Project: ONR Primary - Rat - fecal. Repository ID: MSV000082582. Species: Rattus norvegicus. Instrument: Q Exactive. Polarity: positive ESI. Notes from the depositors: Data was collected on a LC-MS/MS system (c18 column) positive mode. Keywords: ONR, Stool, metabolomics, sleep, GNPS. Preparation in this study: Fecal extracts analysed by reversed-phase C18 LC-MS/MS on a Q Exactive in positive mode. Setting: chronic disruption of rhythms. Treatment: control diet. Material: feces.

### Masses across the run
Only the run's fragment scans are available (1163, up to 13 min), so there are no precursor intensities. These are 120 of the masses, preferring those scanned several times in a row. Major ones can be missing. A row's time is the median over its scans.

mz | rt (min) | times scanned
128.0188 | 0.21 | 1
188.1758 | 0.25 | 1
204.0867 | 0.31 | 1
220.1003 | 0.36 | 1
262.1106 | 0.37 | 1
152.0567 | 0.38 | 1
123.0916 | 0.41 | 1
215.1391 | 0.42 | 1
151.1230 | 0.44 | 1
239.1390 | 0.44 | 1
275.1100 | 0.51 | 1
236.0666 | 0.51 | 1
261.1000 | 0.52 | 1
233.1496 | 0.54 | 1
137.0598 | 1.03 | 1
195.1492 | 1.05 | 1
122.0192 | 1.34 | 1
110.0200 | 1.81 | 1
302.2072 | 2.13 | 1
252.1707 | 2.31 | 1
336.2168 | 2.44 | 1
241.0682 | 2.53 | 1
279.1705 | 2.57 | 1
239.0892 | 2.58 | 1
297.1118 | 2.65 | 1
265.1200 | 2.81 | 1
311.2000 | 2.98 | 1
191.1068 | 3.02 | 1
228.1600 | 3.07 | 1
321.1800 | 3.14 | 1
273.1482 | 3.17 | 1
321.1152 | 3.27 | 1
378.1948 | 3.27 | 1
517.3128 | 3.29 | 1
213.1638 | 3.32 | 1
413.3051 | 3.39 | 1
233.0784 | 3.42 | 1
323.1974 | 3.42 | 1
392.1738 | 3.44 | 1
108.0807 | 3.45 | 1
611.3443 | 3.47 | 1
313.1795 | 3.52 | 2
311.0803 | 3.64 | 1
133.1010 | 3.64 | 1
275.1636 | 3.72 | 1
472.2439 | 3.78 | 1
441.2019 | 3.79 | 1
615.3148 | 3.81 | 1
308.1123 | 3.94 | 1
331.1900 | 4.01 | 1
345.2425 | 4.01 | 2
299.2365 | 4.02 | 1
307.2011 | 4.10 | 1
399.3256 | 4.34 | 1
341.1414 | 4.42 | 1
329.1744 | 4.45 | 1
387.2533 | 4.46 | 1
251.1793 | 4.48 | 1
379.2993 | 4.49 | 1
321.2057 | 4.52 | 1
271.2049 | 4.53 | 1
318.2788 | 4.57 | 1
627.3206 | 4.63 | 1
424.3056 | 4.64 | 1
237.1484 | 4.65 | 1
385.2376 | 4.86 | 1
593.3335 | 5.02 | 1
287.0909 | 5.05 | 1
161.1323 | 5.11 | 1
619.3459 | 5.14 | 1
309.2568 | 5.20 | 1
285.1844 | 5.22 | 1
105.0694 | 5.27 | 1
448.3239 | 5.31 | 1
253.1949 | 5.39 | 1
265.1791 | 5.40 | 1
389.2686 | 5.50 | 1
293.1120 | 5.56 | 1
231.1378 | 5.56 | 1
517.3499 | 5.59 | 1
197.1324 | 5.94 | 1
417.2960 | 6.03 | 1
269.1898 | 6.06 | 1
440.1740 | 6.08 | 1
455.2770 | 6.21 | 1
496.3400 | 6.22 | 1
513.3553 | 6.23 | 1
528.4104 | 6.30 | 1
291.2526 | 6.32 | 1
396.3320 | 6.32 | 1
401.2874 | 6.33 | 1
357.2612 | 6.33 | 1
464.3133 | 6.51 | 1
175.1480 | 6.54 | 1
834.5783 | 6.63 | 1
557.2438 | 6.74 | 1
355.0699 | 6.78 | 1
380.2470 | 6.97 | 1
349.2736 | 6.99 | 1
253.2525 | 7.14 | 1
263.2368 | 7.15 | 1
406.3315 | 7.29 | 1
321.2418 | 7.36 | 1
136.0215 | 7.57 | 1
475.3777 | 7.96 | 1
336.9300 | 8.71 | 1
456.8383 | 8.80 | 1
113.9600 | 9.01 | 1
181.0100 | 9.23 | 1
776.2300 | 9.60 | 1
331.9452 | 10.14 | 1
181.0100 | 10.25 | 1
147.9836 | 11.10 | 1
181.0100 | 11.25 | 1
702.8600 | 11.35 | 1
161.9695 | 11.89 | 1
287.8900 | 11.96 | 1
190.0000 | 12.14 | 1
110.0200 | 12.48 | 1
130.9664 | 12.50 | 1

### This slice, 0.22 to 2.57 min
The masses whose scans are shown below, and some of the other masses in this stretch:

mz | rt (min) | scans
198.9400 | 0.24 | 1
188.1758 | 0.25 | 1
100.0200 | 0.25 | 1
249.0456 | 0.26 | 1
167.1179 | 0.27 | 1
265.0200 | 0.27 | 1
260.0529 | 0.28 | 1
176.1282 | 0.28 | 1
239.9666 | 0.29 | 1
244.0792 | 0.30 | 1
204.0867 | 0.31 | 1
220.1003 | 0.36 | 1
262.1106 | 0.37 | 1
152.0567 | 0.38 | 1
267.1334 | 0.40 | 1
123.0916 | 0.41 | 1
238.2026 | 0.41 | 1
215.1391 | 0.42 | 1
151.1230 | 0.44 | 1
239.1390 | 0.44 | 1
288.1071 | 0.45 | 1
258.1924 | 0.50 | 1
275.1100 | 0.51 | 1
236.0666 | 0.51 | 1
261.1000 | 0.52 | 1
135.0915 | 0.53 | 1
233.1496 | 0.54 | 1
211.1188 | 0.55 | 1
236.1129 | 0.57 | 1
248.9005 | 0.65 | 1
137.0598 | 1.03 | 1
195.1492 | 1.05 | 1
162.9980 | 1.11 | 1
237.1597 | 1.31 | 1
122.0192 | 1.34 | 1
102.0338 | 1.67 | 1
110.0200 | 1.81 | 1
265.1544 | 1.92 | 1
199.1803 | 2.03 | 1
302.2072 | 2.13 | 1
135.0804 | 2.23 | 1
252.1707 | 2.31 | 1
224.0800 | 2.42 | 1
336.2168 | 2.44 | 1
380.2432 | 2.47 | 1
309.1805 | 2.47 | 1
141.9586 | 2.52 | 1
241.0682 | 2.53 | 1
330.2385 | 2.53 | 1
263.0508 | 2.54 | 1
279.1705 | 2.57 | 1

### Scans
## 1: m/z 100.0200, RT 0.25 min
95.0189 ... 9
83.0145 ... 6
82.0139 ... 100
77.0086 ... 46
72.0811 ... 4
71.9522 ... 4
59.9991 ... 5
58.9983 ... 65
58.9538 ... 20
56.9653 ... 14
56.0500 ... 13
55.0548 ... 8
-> Unknown.

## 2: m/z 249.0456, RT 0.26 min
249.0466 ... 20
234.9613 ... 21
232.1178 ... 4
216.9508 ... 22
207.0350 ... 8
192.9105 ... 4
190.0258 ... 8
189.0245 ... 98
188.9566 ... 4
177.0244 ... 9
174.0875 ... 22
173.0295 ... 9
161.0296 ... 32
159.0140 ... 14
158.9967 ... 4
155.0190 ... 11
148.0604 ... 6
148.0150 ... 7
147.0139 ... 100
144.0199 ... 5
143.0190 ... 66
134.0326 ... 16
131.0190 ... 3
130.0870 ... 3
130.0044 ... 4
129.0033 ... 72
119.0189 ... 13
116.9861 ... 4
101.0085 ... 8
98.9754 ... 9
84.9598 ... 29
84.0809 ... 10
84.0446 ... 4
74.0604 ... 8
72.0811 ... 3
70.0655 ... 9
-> Losses from the precursor: C2H4O2 to 189.0245.

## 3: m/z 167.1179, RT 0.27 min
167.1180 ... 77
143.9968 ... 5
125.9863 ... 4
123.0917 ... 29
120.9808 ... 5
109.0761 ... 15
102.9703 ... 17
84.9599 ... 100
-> Ion formula probably C9H15N2O+. A better scan would help confirm this.

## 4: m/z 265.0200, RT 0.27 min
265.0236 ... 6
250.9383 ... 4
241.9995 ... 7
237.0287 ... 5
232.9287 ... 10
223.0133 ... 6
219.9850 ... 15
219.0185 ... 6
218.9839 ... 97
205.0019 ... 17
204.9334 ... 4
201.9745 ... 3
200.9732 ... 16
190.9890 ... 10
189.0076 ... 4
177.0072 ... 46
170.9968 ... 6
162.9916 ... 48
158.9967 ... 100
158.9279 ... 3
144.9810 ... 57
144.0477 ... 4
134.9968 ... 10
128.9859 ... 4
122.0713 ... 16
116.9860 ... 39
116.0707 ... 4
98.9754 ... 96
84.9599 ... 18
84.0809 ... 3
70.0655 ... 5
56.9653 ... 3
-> Likely calcium adduct ion: CaC11H13O3S+. Estimated probability 0.53.

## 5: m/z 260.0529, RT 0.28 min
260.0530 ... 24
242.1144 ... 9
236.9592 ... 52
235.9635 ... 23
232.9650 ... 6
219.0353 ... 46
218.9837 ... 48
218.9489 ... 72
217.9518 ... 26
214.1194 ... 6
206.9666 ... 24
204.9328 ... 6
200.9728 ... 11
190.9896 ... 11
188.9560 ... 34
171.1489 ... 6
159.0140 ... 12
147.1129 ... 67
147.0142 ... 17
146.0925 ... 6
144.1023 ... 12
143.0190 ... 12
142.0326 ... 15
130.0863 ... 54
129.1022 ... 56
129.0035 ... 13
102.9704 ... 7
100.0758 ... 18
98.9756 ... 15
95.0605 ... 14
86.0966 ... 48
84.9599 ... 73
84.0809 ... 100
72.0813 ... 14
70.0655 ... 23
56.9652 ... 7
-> Ion formula probably C11H11NNaO5+. This ion alone may not settle the call. Some main peaks are unassigned, so the spectrum may be mixed.

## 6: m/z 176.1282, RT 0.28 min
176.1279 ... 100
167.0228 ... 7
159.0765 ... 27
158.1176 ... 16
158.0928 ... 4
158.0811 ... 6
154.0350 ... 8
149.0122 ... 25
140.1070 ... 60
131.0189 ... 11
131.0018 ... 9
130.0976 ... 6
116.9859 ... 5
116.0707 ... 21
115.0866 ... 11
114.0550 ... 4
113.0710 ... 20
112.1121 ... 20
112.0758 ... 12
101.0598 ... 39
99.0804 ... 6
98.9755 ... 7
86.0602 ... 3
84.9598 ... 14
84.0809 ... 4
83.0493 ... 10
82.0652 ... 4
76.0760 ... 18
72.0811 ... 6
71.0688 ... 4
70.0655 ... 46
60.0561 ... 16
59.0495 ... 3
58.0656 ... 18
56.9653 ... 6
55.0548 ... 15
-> Tentatively 5-(2-hydroxypropylamino)pentanoic acid, CC(O)CNCCCCC(=O)O (C8H17NO3, [M+H]+). Estimated probability 0.60.
Ranked candidates for C8H17NO3 [M+H]+: 5-(2-hydroxypropylamino)pentanoic acid, CC(O)CNCCCCC(=O)O 60%; 5-(3-hydroxypropylamino)pentanoic acid, O=C(O)CCCCNCCCO 9%; none of these 31%
Peaks: 176.1279 precursor; 158.1176 C8H16NO2+ loss of H2O; 140.1070 C8H14NO+ loss of 2 H2O; 116.0707 C5H10NO2+ loss of C3H8O; 114.0550 C5H8NO2+; 112.1121 C7H14N+ loss of CH2O2 + H2O; 112.0758 C6H10NO+; 101.0598 C5H9O2+ loss of C3H9NO; 99.0804 C6H11O+ loss of C2H7NO2; 86.0602 C4H8NO+ loss of C4H10O2; 84.0809 C5H10N+ loss of C3H8O3; 83.0493 C5H7O+; 82.0652 C5H8N+; 76.0760 C3H10NO+; 72.0811 C4H10N+; 70.0655 C4H8N+; 59.0495 C3H7O+; 58.0656 C3H8N+; 55.0548 C4H7+

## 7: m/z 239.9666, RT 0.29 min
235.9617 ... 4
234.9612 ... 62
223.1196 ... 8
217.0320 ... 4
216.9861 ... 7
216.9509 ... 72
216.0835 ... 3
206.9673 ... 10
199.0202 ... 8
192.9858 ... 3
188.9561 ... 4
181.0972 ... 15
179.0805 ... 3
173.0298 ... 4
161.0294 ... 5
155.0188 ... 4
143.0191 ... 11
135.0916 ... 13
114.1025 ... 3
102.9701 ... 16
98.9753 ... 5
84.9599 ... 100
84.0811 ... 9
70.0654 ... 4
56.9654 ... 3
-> Likely inorganic or metal-containing ion. Estimated probability 0.80.

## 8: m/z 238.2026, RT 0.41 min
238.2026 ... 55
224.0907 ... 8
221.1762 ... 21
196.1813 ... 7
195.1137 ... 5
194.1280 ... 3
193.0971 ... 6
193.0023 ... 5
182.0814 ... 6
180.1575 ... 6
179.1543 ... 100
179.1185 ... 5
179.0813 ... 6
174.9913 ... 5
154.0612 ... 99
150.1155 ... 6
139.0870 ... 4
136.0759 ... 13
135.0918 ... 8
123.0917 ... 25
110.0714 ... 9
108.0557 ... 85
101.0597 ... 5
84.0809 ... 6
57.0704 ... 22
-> Ion formula C12H24N5+; adduct and structure open. Estimated probability 0.92.
Peaks: 238.2026 precursor; 221.1762 C12H21N4+ loss of NH3; 196.1813 C11H22N3+ loss of CH2N2; 179.1543 C11H19N2+ loss of CH5N3; 135.0918 C8H11N2+; 123.0917 C7H11N2+; 110.0714 C5H8N3+; 108.0557 C5H6N3+; 84.0809 C5H10N+; 57.0704 C4H9+

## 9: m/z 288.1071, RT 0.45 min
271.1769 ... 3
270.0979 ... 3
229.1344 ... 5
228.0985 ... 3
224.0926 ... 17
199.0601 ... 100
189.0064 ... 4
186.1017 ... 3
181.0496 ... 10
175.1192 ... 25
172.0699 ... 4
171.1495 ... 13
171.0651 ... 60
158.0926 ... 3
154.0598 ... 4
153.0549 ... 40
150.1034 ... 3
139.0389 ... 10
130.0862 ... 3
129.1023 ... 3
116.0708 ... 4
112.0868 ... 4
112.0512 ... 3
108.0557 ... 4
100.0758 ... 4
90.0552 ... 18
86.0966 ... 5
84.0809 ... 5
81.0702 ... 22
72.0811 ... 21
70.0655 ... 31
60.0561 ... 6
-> Ion C12H18NO7+, likely [M+H]+ of C12H17NO7; structure open. Estimated probability 0.95. Class: Carboxylic acids and derivatives.
Peaks: 224.0926 C11H14NO4+ loss of CH2O2 + H2O; 199.0601 C9H11O5+ loss of C3H7NO2; 181.0496 C9H9O4+; 171.0651 C8H11O4+; 153.0549 C8H9O3+; 139.0389 C7H7O3+; 116.0708 C5H10NO2+; 100.0758 C5H10NO+; 90.0552 C3H8NO2+; 86.0966 C5H12N+; 84.0809 C5H10N+; 81.0702 C6H9+; 72.0811 C4H10N+; 70.0655 C4H8N+

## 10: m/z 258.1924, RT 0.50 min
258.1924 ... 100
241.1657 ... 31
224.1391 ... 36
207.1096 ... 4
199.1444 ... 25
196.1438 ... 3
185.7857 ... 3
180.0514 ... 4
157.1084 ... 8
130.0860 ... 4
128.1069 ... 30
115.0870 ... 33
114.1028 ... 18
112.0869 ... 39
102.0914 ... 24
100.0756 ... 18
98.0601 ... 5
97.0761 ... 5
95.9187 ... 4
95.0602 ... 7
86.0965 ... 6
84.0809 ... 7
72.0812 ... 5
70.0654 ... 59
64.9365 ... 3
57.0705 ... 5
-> Ion C11H24N5O2+, likely [M+H]+ of C11H23N5O2; structure open. Estimated probability 0.75. Class: Carboxylic acids and derivatives.
Peaks: 258.1924 precursor; 241.1657 C11H21N4O2+ loss of NH3; 199.1444 C10H19N2O2+ loss of CH5N3; 196.1438 C10H18N3O+ loss of CH6N2O; 157.1084 C6H13N4O+; 130.0860 C6H12NO2+; 128.1069 C7H14NO+; 115.0870 C5H11N2O+; 114.1028 C5H12N3+; 112.0869 C5H10N3+; 102.0914 C5H12NO+; 100.0756 C5H10NO+; 98.0601 C5H8NO+; 97.0761 C5H9N2+; 95.0602 C5H7N2+; 86.0965 C5H12N+; 84.0809 C5H10N+; 72.0812 C4H10N+; 70.0654 C4H8N+; 57.0705 C4H9+

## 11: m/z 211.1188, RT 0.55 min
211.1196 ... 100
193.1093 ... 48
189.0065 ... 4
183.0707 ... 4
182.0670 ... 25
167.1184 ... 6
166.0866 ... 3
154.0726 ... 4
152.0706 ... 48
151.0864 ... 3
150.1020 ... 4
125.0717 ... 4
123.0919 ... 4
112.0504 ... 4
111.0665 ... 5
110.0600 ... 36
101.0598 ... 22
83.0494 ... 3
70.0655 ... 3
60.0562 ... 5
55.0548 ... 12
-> Ion formula C9H15N4O2+; adduct and structure open. Estimated probability 0.92.
Peaks: 211.1196 precursor; 193.1093 C9H13N4O+ loss of H2O; 152.0706 C8H10NO2+ loss of CH5N3; 151.0864 C8H11N2O+ loss of CH4N2O; 150.1020 C8H12N3+ loss of CH3NO2; 125.0717 C6H9N2O+ loss of C3H6N2O; 123.0919 C7H11N2+ loss of C2H4N2O2; 112.0504 C4H6N3O+ loss of C5H9NO; 111.0665 C4H7N4+; 110.0600 C6H8NO+; 101.0598 C5H9O2+; 83.0494 C5H7O+; 70.0655 C4H8N+; 55.0548 C4H7+

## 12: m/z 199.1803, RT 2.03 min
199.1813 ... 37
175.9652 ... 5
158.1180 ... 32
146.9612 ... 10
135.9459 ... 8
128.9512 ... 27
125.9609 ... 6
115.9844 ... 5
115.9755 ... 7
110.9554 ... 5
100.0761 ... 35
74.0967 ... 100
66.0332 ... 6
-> Ion C11H23N2O+, likely [M+H]+ of C11H22N2O; structure open. Estimated probability 0.95. Class: Organic carbonic acids and derivatives.
Ranked candidates for C11H22N2O [M+H]+: 3-cyclohexyl-1,1-diethylurea, CCN(CC)C(=O)NC1CCCCC1 18%; none of these 82%
Peaks: 199.1813 precursor; 100.0761 C5H10NO+ loss of C6H13N; 74.0967 C4H12N+; 66.0332 C4H4N+

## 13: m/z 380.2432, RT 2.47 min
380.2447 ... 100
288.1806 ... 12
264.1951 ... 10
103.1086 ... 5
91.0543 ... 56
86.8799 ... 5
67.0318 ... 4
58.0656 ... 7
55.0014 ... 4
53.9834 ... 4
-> Ion formula probably C21H34NO5+. Estimated probability 0.79.
Peaks: 380.2447 precursor; 288.1806 C14H26NO5+ loss of C7H8; 264.1951 C16H26NO2+; 91.0543 C7H7+; 58.0656 C3H8N+

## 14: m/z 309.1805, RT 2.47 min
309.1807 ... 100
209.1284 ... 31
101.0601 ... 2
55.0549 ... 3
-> Ion formula probably C16H25N2O4+. Estimated probability 0.58.
Peaks: 309.1807 precursor; 209.1284 C11H17N2O2+; 101.0601 C5H9O2+; 55.0549 C4H7+

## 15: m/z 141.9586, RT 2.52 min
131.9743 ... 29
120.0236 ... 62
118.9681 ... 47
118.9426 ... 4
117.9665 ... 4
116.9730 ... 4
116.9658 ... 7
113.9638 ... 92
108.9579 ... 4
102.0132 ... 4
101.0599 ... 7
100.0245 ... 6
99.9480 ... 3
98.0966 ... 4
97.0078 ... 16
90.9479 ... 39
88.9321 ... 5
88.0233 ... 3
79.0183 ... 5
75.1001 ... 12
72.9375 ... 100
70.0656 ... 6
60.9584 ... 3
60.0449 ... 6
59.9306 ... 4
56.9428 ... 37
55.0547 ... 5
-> Likely inorganic or metal-containing ion. Estimated probability 0.80.

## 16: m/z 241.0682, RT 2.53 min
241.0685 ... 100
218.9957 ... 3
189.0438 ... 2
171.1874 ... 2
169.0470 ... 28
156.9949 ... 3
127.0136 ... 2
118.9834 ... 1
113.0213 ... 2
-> Ion C9H14NaO6+, likely [M+Na]+ of C9H14O6; structure open. Estimated probability 0.93.
Peaks: 241.0685 precursor; 169.0470 C6H10NaO4+ loss of C3H4O2; 113.0213 C3H6NaO3+

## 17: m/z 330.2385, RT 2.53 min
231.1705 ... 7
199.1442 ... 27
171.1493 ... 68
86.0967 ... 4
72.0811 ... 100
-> Ion C16H32N3O4+, likely [M+H]+ of C16H31N3O4; structure open. Estimated probability 0.99.
Ranked candidates for C16H31N3O4 [M+H]+: Val-Val-Leu, CC(C)CC(NC(=O)C(NC(=O)C(N)C(C)C)C(C)C)C(=O)O 29%; Val-Val-Ile, CCC(C)C(NC(=O)C(NC(=O)C(N)C(C)C)C(C)C)C(=O)O 18%; none of these 53%
Peaks: 231.1705 C11H23N2O3+ loss of C5H9NO; 199.1442 C10H19N2O2+; 171.1493 C9H19N2O+; 72.0811 C4H10N+

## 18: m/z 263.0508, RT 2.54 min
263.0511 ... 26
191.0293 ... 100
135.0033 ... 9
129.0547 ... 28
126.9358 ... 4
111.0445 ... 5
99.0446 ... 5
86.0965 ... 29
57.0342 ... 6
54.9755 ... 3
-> Elutes with scan 16, and the two masses fit one molecule, C9H14O6, as [M+Na]+ there and [M+2Na-H]+ here. Going by this scan only: Ranked ion formulas (unconfirmed): C8H11N2O8+, score 0.82. If right, neutral C8H10N2O8, [M+H]+. If C8H11N2O8+: fragments: 191.0293 C5H7N2O6+, 135.0033 C2H3N2O5+, 129.0547 C6H9O3+, 111.0445 C6H7O2+, 99.0446 C5H7O2+, 57.0342 C3H5O+.

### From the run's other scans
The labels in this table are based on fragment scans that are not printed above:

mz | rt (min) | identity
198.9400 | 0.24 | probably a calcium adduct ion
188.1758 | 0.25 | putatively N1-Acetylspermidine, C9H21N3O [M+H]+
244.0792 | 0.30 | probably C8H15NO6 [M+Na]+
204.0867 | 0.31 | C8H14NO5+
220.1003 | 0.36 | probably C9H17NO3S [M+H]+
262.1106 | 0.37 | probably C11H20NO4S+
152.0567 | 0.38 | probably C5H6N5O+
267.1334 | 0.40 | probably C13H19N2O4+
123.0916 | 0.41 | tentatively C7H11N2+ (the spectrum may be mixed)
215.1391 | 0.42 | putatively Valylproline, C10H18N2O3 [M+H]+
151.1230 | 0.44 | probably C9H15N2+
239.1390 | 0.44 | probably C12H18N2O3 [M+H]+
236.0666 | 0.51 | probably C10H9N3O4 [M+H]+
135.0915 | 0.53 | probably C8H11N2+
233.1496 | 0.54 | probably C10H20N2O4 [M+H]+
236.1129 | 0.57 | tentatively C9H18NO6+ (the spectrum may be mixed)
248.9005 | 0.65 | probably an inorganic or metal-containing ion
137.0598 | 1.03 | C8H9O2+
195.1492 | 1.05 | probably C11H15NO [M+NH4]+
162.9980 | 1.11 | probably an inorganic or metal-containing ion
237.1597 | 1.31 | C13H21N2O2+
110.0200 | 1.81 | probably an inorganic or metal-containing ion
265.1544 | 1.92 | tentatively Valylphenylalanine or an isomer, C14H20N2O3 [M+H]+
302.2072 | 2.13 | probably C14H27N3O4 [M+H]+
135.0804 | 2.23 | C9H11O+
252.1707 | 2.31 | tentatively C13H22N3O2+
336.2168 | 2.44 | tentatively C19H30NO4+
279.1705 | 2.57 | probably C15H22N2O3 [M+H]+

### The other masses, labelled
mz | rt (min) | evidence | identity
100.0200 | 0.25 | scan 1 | unknown
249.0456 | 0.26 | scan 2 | unknown
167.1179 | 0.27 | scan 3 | tentatively C9H15N2O+
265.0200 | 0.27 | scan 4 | probably a calcium adduct ion
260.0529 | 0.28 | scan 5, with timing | tentatively C11H11NNaO5+ (the spectrum may be mixed), though it may just be [M+K]+ of the molecule that gives 244.0792 (C8H15NO6)
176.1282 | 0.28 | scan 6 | tentatively 5-(2-hydroxypropylamino)pentanoic acid, C8H17NO3 [M+H]+
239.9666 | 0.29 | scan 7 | probably an inorganic or metal-containing ion
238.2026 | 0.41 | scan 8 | C12H24N5+
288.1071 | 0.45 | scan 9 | probably C12H17NO7 [M+H]+
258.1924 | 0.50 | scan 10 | probably C11H23N5O2 [M+H]+
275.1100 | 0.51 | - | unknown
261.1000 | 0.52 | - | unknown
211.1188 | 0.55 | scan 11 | C9H15N4O2+
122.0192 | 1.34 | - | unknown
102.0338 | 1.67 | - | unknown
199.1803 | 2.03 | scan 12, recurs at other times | probably C11H22N2O [M+H]+ (perhaps background, or a peak's tail)
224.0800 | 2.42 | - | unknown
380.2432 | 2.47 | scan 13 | tentatively C21H34NO5+
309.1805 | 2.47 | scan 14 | tentatively C16H25N2O4+
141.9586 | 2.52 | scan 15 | probably an inorganic or metal-containing ion
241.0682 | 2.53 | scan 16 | probably C9H14O6 [M+Na]+
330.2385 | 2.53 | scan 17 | probably C16H31N3O4 [M+H]+
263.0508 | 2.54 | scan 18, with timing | probably [M+2Na-H]+ of the molecule that gives 241.0682 (C9H14O6)

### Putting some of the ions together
- At 2.53 min, 2 masses probably come from one molecule, C9H14O6: 241.0682 [M+Na]+ and 263.0508 [M+2Na-H]+.